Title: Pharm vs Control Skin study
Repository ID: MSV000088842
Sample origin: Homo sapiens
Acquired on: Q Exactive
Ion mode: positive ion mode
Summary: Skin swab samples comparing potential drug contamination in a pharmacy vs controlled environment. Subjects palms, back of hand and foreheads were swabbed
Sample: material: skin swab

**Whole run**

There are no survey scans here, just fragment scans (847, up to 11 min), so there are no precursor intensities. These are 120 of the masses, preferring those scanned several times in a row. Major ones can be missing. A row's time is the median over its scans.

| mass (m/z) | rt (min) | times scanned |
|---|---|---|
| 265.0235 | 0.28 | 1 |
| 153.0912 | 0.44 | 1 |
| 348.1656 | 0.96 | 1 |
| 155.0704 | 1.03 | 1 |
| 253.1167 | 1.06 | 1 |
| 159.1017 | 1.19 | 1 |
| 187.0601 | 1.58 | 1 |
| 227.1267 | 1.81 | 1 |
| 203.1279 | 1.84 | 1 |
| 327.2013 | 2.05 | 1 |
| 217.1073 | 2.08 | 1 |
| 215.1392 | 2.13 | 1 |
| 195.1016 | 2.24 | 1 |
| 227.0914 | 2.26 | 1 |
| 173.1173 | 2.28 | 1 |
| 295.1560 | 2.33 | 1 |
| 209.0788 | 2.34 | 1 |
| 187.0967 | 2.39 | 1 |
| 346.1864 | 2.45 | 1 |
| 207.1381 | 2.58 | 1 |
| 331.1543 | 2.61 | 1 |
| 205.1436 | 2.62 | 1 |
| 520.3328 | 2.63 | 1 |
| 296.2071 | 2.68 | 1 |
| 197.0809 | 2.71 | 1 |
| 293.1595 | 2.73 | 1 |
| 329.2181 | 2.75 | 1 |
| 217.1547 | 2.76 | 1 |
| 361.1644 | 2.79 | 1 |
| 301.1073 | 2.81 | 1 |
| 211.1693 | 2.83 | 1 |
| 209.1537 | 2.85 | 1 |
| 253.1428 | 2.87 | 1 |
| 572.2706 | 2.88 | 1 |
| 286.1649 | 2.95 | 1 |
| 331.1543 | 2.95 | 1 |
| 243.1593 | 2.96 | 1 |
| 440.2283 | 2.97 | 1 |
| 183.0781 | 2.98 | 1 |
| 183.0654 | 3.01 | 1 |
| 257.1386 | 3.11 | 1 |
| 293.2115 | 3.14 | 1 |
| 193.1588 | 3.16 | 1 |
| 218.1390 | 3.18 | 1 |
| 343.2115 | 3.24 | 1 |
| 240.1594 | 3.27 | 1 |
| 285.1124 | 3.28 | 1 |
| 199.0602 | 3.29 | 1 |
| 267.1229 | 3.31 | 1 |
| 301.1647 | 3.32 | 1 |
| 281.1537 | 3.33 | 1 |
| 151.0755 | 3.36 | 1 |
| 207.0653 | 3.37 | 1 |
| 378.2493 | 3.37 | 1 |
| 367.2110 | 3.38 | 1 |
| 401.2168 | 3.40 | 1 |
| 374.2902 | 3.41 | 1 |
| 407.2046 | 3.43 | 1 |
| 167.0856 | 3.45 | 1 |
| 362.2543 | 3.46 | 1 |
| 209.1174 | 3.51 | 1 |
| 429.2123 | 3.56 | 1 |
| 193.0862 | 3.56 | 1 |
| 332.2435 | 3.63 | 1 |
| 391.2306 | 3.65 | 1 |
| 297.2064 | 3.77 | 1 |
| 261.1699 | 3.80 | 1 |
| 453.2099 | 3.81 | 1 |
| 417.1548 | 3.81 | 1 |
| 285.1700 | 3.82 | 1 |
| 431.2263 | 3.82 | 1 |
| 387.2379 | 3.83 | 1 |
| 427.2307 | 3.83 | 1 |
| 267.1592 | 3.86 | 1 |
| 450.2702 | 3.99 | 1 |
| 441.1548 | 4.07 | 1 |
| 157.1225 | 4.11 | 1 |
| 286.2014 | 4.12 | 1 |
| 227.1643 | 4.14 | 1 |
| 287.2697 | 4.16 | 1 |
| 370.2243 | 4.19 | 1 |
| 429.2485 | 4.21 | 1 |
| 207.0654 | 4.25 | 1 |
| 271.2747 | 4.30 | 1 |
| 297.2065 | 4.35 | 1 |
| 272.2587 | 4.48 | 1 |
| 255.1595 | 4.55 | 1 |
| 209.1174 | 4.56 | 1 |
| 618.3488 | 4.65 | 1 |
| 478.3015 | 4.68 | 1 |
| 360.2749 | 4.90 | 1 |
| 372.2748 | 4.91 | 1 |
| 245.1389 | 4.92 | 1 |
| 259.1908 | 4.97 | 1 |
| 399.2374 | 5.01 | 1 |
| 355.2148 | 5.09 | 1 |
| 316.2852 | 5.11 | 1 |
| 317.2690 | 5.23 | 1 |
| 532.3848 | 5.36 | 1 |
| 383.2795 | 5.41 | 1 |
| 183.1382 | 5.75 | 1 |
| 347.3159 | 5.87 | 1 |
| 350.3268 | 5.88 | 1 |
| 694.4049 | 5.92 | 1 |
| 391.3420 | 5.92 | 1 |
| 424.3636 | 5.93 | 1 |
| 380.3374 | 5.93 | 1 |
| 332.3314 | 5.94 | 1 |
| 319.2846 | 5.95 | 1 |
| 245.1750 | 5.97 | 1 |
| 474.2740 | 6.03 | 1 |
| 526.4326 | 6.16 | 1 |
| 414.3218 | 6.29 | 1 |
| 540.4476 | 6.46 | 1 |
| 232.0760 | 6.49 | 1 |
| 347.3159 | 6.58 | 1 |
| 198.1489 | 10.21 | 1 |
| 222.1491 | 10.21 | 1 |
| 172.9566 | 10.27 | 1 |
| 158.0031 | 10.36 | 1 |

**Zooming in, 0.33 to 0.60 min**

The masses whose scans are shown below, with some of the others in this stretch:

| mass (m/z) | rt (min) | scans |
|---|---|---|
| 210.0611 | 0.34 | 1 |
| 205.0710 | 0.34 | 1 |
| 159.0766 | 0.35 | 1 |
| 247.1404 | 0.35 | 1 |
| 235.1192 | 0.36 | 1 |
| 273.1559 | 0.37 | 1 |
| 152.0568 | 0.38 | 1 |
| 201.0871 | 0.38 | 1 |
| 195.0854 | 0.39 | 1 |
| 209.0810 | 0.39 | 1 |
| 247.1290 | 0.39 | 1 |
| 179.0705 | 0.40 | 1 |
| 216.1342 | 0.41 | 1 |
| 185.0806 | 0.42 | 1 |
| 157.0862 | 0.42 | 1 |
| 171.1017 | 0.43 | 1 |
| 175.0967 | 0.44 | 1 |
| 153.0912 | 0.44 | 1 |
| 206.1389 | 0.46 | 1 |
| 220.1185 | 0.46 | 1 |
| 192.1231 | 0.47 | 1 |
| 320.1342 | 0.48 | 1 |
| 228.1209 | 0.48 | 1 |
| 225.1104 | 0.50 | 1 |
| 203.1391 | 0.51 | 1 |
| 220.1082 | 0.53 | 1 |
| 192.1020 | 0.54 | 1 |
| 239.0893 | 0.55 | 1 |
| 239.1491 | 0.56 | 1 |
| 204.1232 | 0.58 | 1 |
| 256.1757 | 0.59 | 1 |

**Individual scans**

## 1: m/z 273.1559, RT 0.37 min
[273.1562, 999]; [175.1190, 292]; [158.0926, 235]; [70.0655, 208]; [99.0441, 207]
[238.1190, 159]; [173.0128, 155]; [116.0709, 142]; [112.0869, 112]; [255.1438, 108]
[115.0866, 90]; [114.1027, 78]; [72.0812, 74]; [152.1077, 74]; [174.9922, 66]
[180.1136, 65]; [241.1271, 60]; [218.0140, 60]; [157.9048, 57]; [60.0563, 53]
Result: Ion C11H21N4O4+, likely [M+H]+ of C11H20N4O4; structure open. Likely class: Carboxylic acids and derivatives.
Ranked candidates for C11H20N4O4 [M+H]+:
CC(=O)CCC(=O)NC(CCCNC(=N)N)C(=O)O (in silico) (0.12)
not listed (0.88)
Annotated peaks:
273.1562 = C11H21N4O4+ precursor
238.1190 = C11H16N3O3+ loss of H2O + NH3
180.1136 = C9H14N3O+ loss of C2H7NO3
175.1190 = C6H15N4O2+ loss of C5H6O2
158.0926 = C6H12N3O2+
152.1077 = C9H14NO+
116.0709 = C5H10NO2+
115.0866 = C5H11N2O+
114.1027 = C5H12N3+
112.0869 = C5H10N3+
99.0441 = C5H7O2+
72.0812 = C4H10N+
70.0655 = C4H8N+

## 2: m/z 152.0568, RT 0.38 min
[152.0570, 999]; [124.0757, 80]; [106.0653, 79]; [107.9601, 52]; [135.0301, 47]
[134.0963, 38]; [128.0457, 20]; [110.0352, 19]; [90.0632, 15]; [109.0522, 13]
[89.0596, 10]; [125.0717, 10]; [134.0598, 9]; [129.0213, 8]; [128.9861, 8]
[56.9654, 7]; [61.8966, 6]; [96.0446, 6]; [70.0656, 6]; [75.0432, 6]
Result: Ion formula C5H6N5O+; adduct and structure open.

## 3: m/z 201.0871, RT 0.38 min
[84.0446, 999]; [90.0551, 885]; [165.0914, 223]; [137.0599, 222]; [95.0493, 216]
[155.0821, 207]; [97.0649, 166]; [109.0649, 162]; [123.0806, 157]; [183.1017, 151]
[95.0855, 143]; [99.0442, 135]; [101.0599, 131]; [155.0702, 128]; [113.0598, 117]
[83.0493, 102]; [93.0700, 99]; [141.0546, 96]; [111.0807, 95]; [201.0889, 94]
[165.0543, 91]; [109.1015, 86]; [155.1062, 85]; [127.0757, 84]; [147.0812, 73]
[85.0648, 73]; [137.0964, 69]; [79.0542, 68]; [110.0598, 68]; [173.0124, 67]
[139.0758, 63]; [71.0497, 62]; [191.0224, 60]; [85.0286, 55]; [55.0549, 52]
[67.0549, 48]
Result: Ion formula C8H13N2O4+; adduct and structure open.
Annotated peaks:
201.0889 = C8H13N2O4+ precursor
155.0821 = C7H11N2O2+ loss of CH2O2
141.0546 = C7H9O3+ loss of CH4N2O
127.0757 = C7H11O2+ loss of CH2N2O2
113.0598 = C6H9O2+ loss of C2H4N2O2
111.0807 = C7H11O+ loss of CH2N2O3
110.0598 = C6H8NO+ loss of C2H5NO3
109.0649 = C7H9O+ loss of CH4N2O3
101.0599 = C5H9O2+
99.0442 = C5H7O2+
97.0649 = C6H9O+
95.0855 = C7H11+
95.0493 = C6H7O+
93.0700 = C7H9+
90.0551 = C3H8NO2+
85.0648 = C5H9O+
85.0286 = C4H5O2+
84.0446 = C4H6NO+
83.0493 = C5H7O+
79.0542 = C6H7+
71.0497 = C4H7O+
67.0549 = C5H7+
55.0549 = C4H7+

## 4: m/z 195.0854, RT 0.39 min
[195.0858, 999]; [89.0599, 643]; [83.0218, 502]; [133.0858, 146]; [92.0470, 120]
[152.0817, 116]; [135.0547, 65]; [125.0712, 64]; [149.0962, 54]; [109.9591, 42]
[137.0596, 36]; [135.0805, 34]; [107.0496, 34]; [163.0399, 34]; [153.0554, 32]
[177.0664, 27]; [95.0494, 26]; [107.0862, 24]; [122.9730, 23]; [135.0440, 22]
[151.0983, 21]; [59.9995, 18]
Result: Ion C6H12N4NaO2+, likely [M+Na]+ of C6H12N4O2; structure open.
Ranked candidates for C6H12N4O2 [M+Na]+:
NC(=O)NC1CCCN1C(N)=O (in silico) (0.16)
Crotonylidene diurea, CC1CC(NC(N)=O)NC(=O)N1 (0.10)
not listed (0.74)
Annotated peaks:
195.0858 = C6H12N4NaO2+ precursor
125.0712 = C6H9N2O+ loss of H3N2NaO
92.0470 = C4H7NNa+
89.0599 = C4H9O2+

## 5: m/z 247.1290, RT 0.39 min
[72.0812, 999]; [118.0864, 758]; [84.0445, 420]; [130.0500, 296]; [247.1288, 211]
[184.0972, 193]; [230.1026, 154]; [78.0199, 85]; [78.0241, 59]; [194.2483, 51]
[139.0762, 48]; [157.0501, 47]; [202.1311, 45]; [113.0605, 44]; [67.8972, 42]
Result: [M+H]+ of C10H18N2O5; best candidate, uncertain: gamma-glutamylvaline, CC(C)C(NC(=O)CCC(N)C(=O)O)C(=O)O. Likely class: Carboxylic acids and derivatives.
Ranked candidates for C10H18N2O5 [M+H]+:
gamma-glutamylvaline, CC(C)C(NC(=O)CCC(N)C(=O)O)C(=O)O (0.70)
2-amino-5-[[(1S)-1-carboxybutyl]amino]-5-oxopentanoic acid, CCCC(NC(=O)CCC(N)C(=O)O)C(=O)O (0.04)
not listed (0.26)
Annotated peaks:
247.1288 = C10H19N2O5+ precursor
230.1026 = C10H16NO5+ loss of NH3
184.0972 = C9H14NO3+ loss of CH5NO2
157.0501 = C7H9O4+ loss of C3H10N2O
139.0762 = C8H11O2+
130.0500 = C5H8NO3+
118.0864 = C5H12NO2+
113.0605 = C6H9O2+
84.0445 = C4H6NO+
72.0812 = C4H10N+

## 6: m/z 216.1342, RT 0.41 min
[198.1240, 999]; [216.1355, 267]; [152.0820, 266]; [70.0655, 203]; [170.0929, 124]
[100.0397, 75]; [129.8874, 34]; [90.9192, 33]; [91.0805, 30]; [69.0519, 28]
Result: Ion C9H18N3O3+; neutral C9H17N3O3, RDBE 3; structure open.
Annotated peaks:
216.1355 = C9H18N3O3+ precursor
198.1240 = C9H16N3O2+ loss of H2O
170.0929 = C7H12N3O2+ loss of C2H6O
152.0820 = C7H10N3O+
100.0397 = C4H6NO2+
70.0655 = C4H8N+

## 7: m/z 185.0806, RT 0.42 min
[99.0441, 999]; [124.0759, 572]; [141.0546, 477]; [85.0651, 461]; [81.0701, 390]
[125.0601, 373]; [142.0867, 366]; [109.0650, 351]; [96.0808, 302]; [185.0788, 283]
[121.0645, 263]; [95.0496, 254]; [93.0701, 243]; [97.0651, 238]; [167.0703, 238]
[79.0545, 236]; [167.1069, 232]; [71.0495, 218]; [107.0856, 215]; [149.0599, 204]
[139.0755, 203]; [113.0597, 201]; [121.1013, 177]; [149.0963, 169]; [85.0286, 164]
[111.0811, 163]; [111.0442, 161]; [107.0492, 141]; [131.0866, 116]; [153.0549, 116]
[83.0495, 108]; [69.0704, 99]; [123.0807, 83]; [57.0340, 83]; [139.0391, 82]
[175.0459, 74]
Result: Ion formula C9H13O4+; adduct and structure open.
Annotated peaks:
167.0703 = C9H11O3+ loss of H2O
153.0549 = C8H9O3+ loss of CH4O
149.0599 = C9H9O2+ loss of 2 H2O
141.0546 = C7H9O3+ loss of C2H4O
139.0755 = C8H11O2+ loss of CH2O2
139.0391 = C7H7O3+ loss of C2H6O
125.0601 = C7H9O2+ loss of C2H4O2
123.0807 = C8H11O+ loss of CH2O3
121.0645 = C8H9O+ loss of CH2O2 + H2O
113.0597 = C6H9O2+ loss of C3H4O2
111.0811 = C7H11O+ loss of C2H2O3
111.0442 = C6H7O2+ loss of C3H6O2
109.0650 = C7H9O+ loss of C2H4O3
107.0856 = C8H11+ loss of CH2O4
107.0492 = C7H7O+ loss of C2H6O3
99.0441 = C5H7O2+ loss of C4H6O2
97.0651 = C6H9O+ loss of C3H4O3
95.0496 = C6H7O+ loss of C3H6O3
93.0701 = C7H9+ loss of C2H4O4
85.0651 = C5H9O+
85.0286 = C4H5O2+
83.0495 = C5H7O+
81.0701 = C6H9+
79.0545 = C6H7+
71.0495 = C4H7O+
69.0704 = C5H9+
57.0340 = C3H5O+

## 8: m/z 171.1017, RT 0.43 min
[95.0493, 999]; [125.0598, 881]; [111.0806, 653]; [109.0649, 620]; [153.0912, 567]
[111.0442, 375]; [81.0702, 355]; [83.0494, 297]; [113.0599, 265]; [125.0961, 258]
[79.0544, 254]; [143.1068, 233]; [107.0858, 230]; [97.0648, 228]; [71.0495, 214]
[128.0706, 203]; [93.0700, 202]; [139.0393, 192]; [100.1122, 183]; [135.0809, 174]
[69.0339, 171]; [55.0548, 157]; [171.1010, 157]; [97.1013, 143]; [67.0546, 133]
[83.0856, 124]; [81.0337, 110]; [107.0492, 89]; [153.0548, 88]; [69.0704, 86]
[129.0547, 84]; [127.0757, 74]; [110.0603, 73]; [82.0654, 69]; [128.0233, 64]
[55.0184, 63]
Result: Ion C9H15O3+, likely [M+H]+ of C9H14O3; structure open.
Annotated peaks:
171.1010 = C9H15O3+ precursor
153.0912 = C9H13O2+ loss of H2O
143.1068 = C8H15O2+ loss of CO
135.0809 = C9H11O+ loss of 2 H2O
129.0547 = C6H9O3+ loss of C3H6
127.0757 = C7H11O2+ loss of C2H4O
125.0961 = C8H13O+ loss of CH2O2
125.0598 = C7H9O2+ loss of C2H6O
113.0599 = C6H9O2+ loss of C3H6O
111.0806 = C7H11O+ loss of C2H4O2
111.0442 = C6H7O2+ loss of C3H8O
109.0649 = C7H9O+ loss of C2H6O2
107.0858 = C8H11+ loss of CH2O2 + H2O
107.0492 = C7H7O+
97.1013 = C7H13+ loss of C2H2O3
97.0648 = C6H9O+ loss of C3H6O2
95.0493 = C6H7O+ loss of C3H8O2
93.0700 = C7H9+ loss of C2H6O3
83.0856 = C6H11+ loss of C3H4O3
83.0494 = C5H7O+ loss of C4H8O2
81.0702 = C6H9+ loss of C3H6O3
81.0337 = C5H5O+ loss of C4H10O2
79.0544 = C6H7+ loss of C3H8O3
71.0495 = C4H7O+
69.0704 = C5H9+
69.0339 = C4H5O+
67.0546 = C5H7+
55.0548 = C4H7+
55.0184 = C3H3O+

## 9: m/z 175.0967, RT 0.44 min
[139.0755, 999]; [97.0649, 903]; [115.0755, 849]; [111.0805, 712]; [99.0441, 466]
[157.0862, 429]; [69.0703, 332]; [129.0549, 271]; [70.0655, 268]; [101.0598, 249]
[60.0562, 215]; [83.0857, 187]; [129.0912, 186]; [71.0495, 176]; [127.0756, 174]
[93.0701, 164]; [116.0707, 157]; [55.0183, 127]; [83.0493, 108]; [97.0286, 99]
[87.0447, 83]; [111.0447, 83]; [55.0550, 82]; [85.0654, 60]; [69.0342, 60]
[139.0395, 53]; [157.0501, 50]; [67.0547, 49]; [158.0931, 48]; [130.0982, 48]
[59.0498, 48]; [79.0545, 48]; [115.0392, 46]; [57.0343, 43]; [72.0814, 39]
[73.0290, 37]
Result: Formula C8H14O4 ([M+H]+), rings plus double bonds: 2. No structure assigned.
Annotated peaks:
157.0862 = C8H13O3+ loss of H2O
139.0755 = C8H11O2+ loss of 2 H2O
129.0912 = C7H13O2+ loss of CH2O2
129.0549 = C6H9O3+ loss of C2H6O
127.0756 = C7H11O2+ loss of CH4O2
115.0755 = C6H11O2+ loss of C2H4O2
115.0392 = C5H7O3+ loss of C3H8O
111.0805 = C7H11O+ loss of CH2O2 + H2O
111.0447 = C6H7O2+
101.0598 = C5H9O2+ loss of C3H6O2
99.0441 = C5H7O2+ loss of C3H8O2
97.0649 = C6H9O+ loss of C2H6O3
97.0286 = C5H5O2+
93.0701 = C7H9+
87.0447 = C4H7O2+ loss of C4H8O2
85.0654 = C5H9O+ loss of C3H6O3
83.0857 = C6H11+ loss of C2H4O4
83.0493 = C5H7O+ loss of C3H8O3
79.0545 = C6H7+
71.0495 = C4H7O+
69.0703 = C5H9+
69.0342 = C4H5O+
67.0547 = C5H7+
59.0498 = C3H7O+
57.0343 = C3H5O+
55.0550 = C4H7+
55.0183 = C3H3O+

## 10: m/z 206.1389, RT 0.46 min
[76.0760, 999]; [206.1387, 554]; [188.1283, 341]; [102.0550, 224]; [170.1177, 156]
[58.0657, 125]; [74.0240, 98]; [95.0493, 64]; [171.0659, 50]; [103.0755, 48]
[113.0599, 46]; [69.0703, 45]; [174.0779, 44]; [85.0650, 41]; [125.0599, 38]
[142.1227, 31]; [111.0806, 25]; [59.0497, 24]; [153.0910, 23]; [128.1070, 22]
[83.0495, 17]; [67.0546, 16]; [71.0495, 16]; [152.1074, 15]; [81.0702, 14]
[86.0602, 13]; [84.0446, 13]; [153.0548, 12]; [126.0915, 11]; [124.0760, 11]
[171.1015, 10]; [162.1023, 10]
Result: Putatively Dexpanthenol (C9H19NO4, [M+H]+): CC(C)(CO)C(O)C(=O)NCCCO. Class: Lipids and lipid-like molecules / Fatty Acyls.
Annotated peaks:
206.1387 = C9H20NO4+ precursor
188.1283 = C9H18NO3+ loss of H2O
170.1177 = C9H16NO2+ loss of 2 H2O
152.1074 = C9H14NO+ loss of 3 H2O
142.1227 = C8H16NO+ loss of CH2O2 + H2O
126.0915 = C7H12NO+
124.0760 = C7H10NO+
113.0599 = C6H9O2+
103.0755 = C5H11O2+ from *C(O)C(C)(C)CO
102.0550 = C4H8NO2+ from *C(=O)NCCCO
95.0493 = C6H7O+
86.0602 = C4H8NO+
85.0650 = C5H9O+
84.0446 = C4H6NO+
83.0495 = C5H7O+
76.0760 = C3H10NO+
74.0240 = C2H4NO2+
69.0703 = C5H9+
67.0546 = C5H7+
59.0497 = C3H7O+
58.0657 = C3H8N+

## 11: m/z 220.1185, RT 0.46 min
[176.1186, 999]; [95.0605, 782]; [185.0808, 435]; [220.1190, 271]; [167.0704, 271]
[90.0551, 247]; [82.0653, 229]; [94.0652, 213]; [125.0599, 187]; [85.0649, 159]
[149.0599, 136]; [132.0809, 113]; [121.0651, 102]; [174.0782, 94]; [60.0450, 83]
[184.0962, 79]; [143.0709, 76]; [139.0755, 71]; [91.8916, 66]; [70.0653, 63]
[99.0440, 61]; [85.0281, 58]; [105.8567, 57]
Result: Tentative composition C9H18NO5+. This scan alone may not settle the call.
Annotated peaks:
220.1190 = C9H18NO5+ precursor
185.0808 = C9H13O4+ loss of H2O + NH3
184.0962 = C9H14NO3+ loss of 2 H2O
167.0704 = C9H11O3+ loss of 2 H2O + NH3
149.0599 = C9H9O2+
143.0709 = C7H11O3+ loss of C2H7NO2
139.0755 = C8H11O2+
125.0599 = C7H9O2+
121.0651 = C8H9O+
99.0440 = C5H7O2+
85.0649 = C5H9O+
85.0281 = C4H5O2+

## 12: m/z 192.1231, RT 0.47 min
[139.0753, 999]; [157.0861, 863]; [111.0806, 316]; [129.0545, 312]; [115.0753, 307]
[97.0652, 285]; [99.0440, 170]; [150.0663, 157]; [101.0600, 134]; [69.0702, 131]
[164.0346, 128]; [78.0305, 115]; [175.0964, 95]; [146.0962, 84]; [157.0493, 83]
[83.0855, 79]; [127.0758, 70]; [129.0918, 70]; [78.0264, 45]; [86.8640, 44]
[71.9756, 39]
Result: Appears at about the same time as scan 9, and together they fit one molecule, C8H14O4, as [M+H]+ there and [M+NH4]+ here. So this ion is probably C8H18NO4+.
Annotated peaks:
175.0964 = C8H15O4+ loss of NH3
157.0861 = C8H13O3+ loss of H2O + NH3
139.0753 = C8H11O2+ loss of 2 H2O + NH3
129.0918 = C7H13O2+ loss of CH5NO2
129.0545 = C6H9O3+
127.0758 = C7H11O2+
115.0753 = C6H11O2+ loss of C2H7NO2
111.0806 = C7H11O+
101.0600 = C5H9O2+ loss of C3H9NO2
99.0440 = C5H7O2+
97.0652 = C6H9O+
83.0855 = C6H11+
69.0702 = C5H9+

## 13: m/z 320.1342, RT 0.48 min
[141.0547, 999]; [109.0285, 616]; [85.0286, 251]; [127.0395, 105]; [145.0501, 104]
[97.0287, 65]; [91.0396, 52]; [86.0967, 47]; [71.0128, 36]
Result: Ion formula C13H22NO8+; adduct and structure open.
Annotated peaks:
145.0501 = C6H9O4+
141.0547 = C7H9O3+
127.0395 = C6H7O3+
109.0285 = C6H5O2+
97.0287 = C5H5O2+
91.0396 = C3H7O3+
85.0286 = C4H5O2+

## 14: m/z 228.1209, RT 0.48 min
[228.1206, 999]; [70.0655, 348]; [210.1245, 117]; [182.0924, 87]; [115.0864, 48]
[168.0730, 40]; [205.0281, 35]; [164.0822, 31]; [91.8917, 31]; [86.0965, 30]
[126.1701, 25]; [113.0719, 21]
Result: Appears at about the same time as scan 10, and together they fit one molecule, C9H19NO4, as [M+H]+ there and [M+Na]+ here. Likely Dexpanthenol, CC(C)(CO)C(O)C(=O)NCCCO (C9H19NO4, [M+Na]+). Likely class: Fatty Acyls. Another ion of the same compound would help confirm this.
Annotated peaks:
228.1206 = C9H19NNaO4+ precursor
86.0965 = C5H12N+
70.0655 = C4H8N+

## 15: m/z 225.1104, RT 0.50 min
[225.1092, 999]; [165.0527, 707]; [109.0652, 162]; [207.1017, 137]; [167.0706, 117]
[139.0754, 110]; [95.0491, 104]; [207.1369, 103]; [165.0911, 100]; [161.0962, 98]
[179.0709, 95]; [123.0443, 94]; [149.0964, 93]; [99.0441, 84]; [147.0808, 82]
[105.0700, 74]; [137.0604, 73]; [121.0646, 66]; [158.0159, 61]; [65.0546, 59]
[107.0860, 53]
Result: Small ions: 167.0706 C9H11O3+, 123.0443 C7H7O2+, 121.0646 C8H9O+, 105.0700 C8H9+, 99.0441 C5H7O2+, 95.0491 C6H7O+. Tentative formulas, best first: C10H18NaO4+ 0.09.

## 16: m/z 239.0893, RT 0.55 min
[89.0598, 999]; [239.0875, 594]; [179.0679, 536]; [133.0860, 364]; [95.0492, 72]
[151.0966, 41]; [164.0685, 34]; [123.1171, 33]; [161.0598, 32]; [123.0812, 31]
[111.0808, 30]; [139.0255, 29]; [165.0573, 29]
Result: Mass differences fit C2H4O2 to 179.0679. Small ions: 133.0860 C6H13O3+, 95.0492 C6H7O+, 89.0598 C4H9O2+. Possible markers: 133.0860 (polyethylene glycol unit), 89.0598 (polyethylene glycol unit). Tentative formulas, best first: C10H16NaO5+ 0.22.

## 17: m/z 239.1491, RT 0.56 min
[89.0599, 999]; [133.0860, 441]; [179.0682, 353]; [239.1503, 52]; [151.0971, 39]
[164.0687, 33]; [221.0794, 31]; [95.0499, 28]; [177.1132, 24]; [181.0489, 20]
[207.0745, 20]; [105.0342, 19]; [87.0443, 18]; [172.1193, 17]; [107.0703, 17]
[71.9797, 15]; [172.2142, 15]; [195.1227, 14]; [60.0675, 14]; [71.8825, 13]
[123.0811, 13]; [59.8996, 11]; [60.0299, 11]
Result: Likely pentaethylene glycol, OCCOCCOCCOCCOCCO (C10H22O6, [M+H]+).
Ranked candidates for C10H22O6 [M+H]+:
pentaethylene glycol, OCCOCCOCCOCCOCCO (0.87)
not listed (0.13)
Annotated peaks:
239.1503 = C10H23O6+ precursor
133.0860 = C6H13O3+ from *CCOCCOCCO
89.0599 = C4H9O2+ from *CCOCCO

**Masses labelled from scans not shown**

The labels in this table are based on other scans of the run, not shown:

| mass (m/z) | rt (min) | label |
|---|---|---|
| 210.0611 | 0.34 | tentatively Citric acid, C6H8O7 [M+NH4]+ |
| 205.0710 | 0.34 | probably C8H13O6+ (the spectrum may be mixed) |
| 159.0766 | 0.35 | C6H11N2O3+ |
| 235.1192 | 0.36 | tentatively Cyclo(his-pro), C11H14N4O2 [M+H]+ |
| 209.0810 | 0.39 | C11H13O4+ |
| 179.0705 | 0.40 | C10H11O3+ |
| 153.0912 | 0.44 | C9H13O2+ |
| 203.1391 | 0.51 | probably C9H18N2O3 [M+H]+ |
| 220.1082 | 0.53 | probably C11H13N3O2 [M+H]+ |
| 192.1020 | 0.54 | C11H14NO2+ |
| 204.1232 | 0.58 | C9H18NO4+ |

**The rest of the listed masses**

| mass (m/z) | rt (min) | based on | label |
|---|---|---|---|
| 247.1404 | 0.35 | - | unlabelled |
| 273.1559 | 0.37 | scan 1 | probably C11H20N4O4 [M+H]+ |
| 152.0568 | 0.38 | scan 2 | probably C5H6N5O+ |
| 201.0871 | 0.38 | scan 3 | C8H13N2O4+ |
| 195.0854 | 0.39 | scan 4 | probably C6H12N4O2 [M+Na]+ |
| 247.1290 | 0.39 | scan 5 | tentatively gamma-glutamylvaline, C10H18N2O5 [M+H]+ |
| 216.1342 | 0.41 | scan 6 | C9H18N3O3+ |
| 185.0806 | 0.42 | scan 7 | C9H13O4+ |
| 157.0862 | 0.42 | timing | probably [M+H-H2O]+ of the molecule that gives 175.0967 (C8H14O4) |
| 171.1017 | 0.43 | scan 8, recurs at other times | probably C9H14O3 [M+H]+ (perhaps background, or a peak's tail) |
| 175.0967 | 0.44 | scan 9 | probably C8H14O4 [M+H]+ |
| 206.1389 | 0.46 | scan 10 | putatively Dexpanthenol, C9H19NO4 [M+H]+ |
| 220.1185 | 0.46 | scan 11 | tentatively C9H18NO5+ |
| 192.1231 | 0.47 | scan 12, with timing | probably [M+NH4]+ of the molecule that gives 175.0967 (C8H14O4) |
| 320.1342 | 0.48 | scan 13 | C13H22NO8+ |
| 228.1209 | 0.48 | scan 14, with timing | probably [M+Na]+ of the molecule that gives 206.1389 (putatively Dexpanthenol) |
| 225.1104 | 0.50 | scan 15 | unlabelled |
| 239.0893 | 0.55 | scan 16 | unlabelled |
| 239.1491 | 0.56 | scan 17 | likely pentaethylene glycol, C10H22O6 [M+H]+, usually a lab contaminant |
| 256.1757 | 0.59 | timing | probably [M+NH4]+ of the molecule that gives 239.1491 (likely pentaethylene glycol), usually a lab contaminant |

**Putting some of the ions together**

- At 0.44 min, 3 masses probably come from one molecule, C8H14O4: 175.0967 [M+H]+, 192.1231 [M+NH4]+ and 157.0862 [M+H-H2O]+.
- At 0.46 min, 2 masses probably come from one molecule, putatively Dexpanthenol (C9H19NO4): 206.1389 [M+H]+ and 228.1209 [M+Na]+.
- At 0.56 min, 2 masses probably come from one molecule, likely pentaethylene glycol (C10H22O6), usually a lab contaminant: 239.1491 [M+H]+ and 256.1757 [M+NH4]+.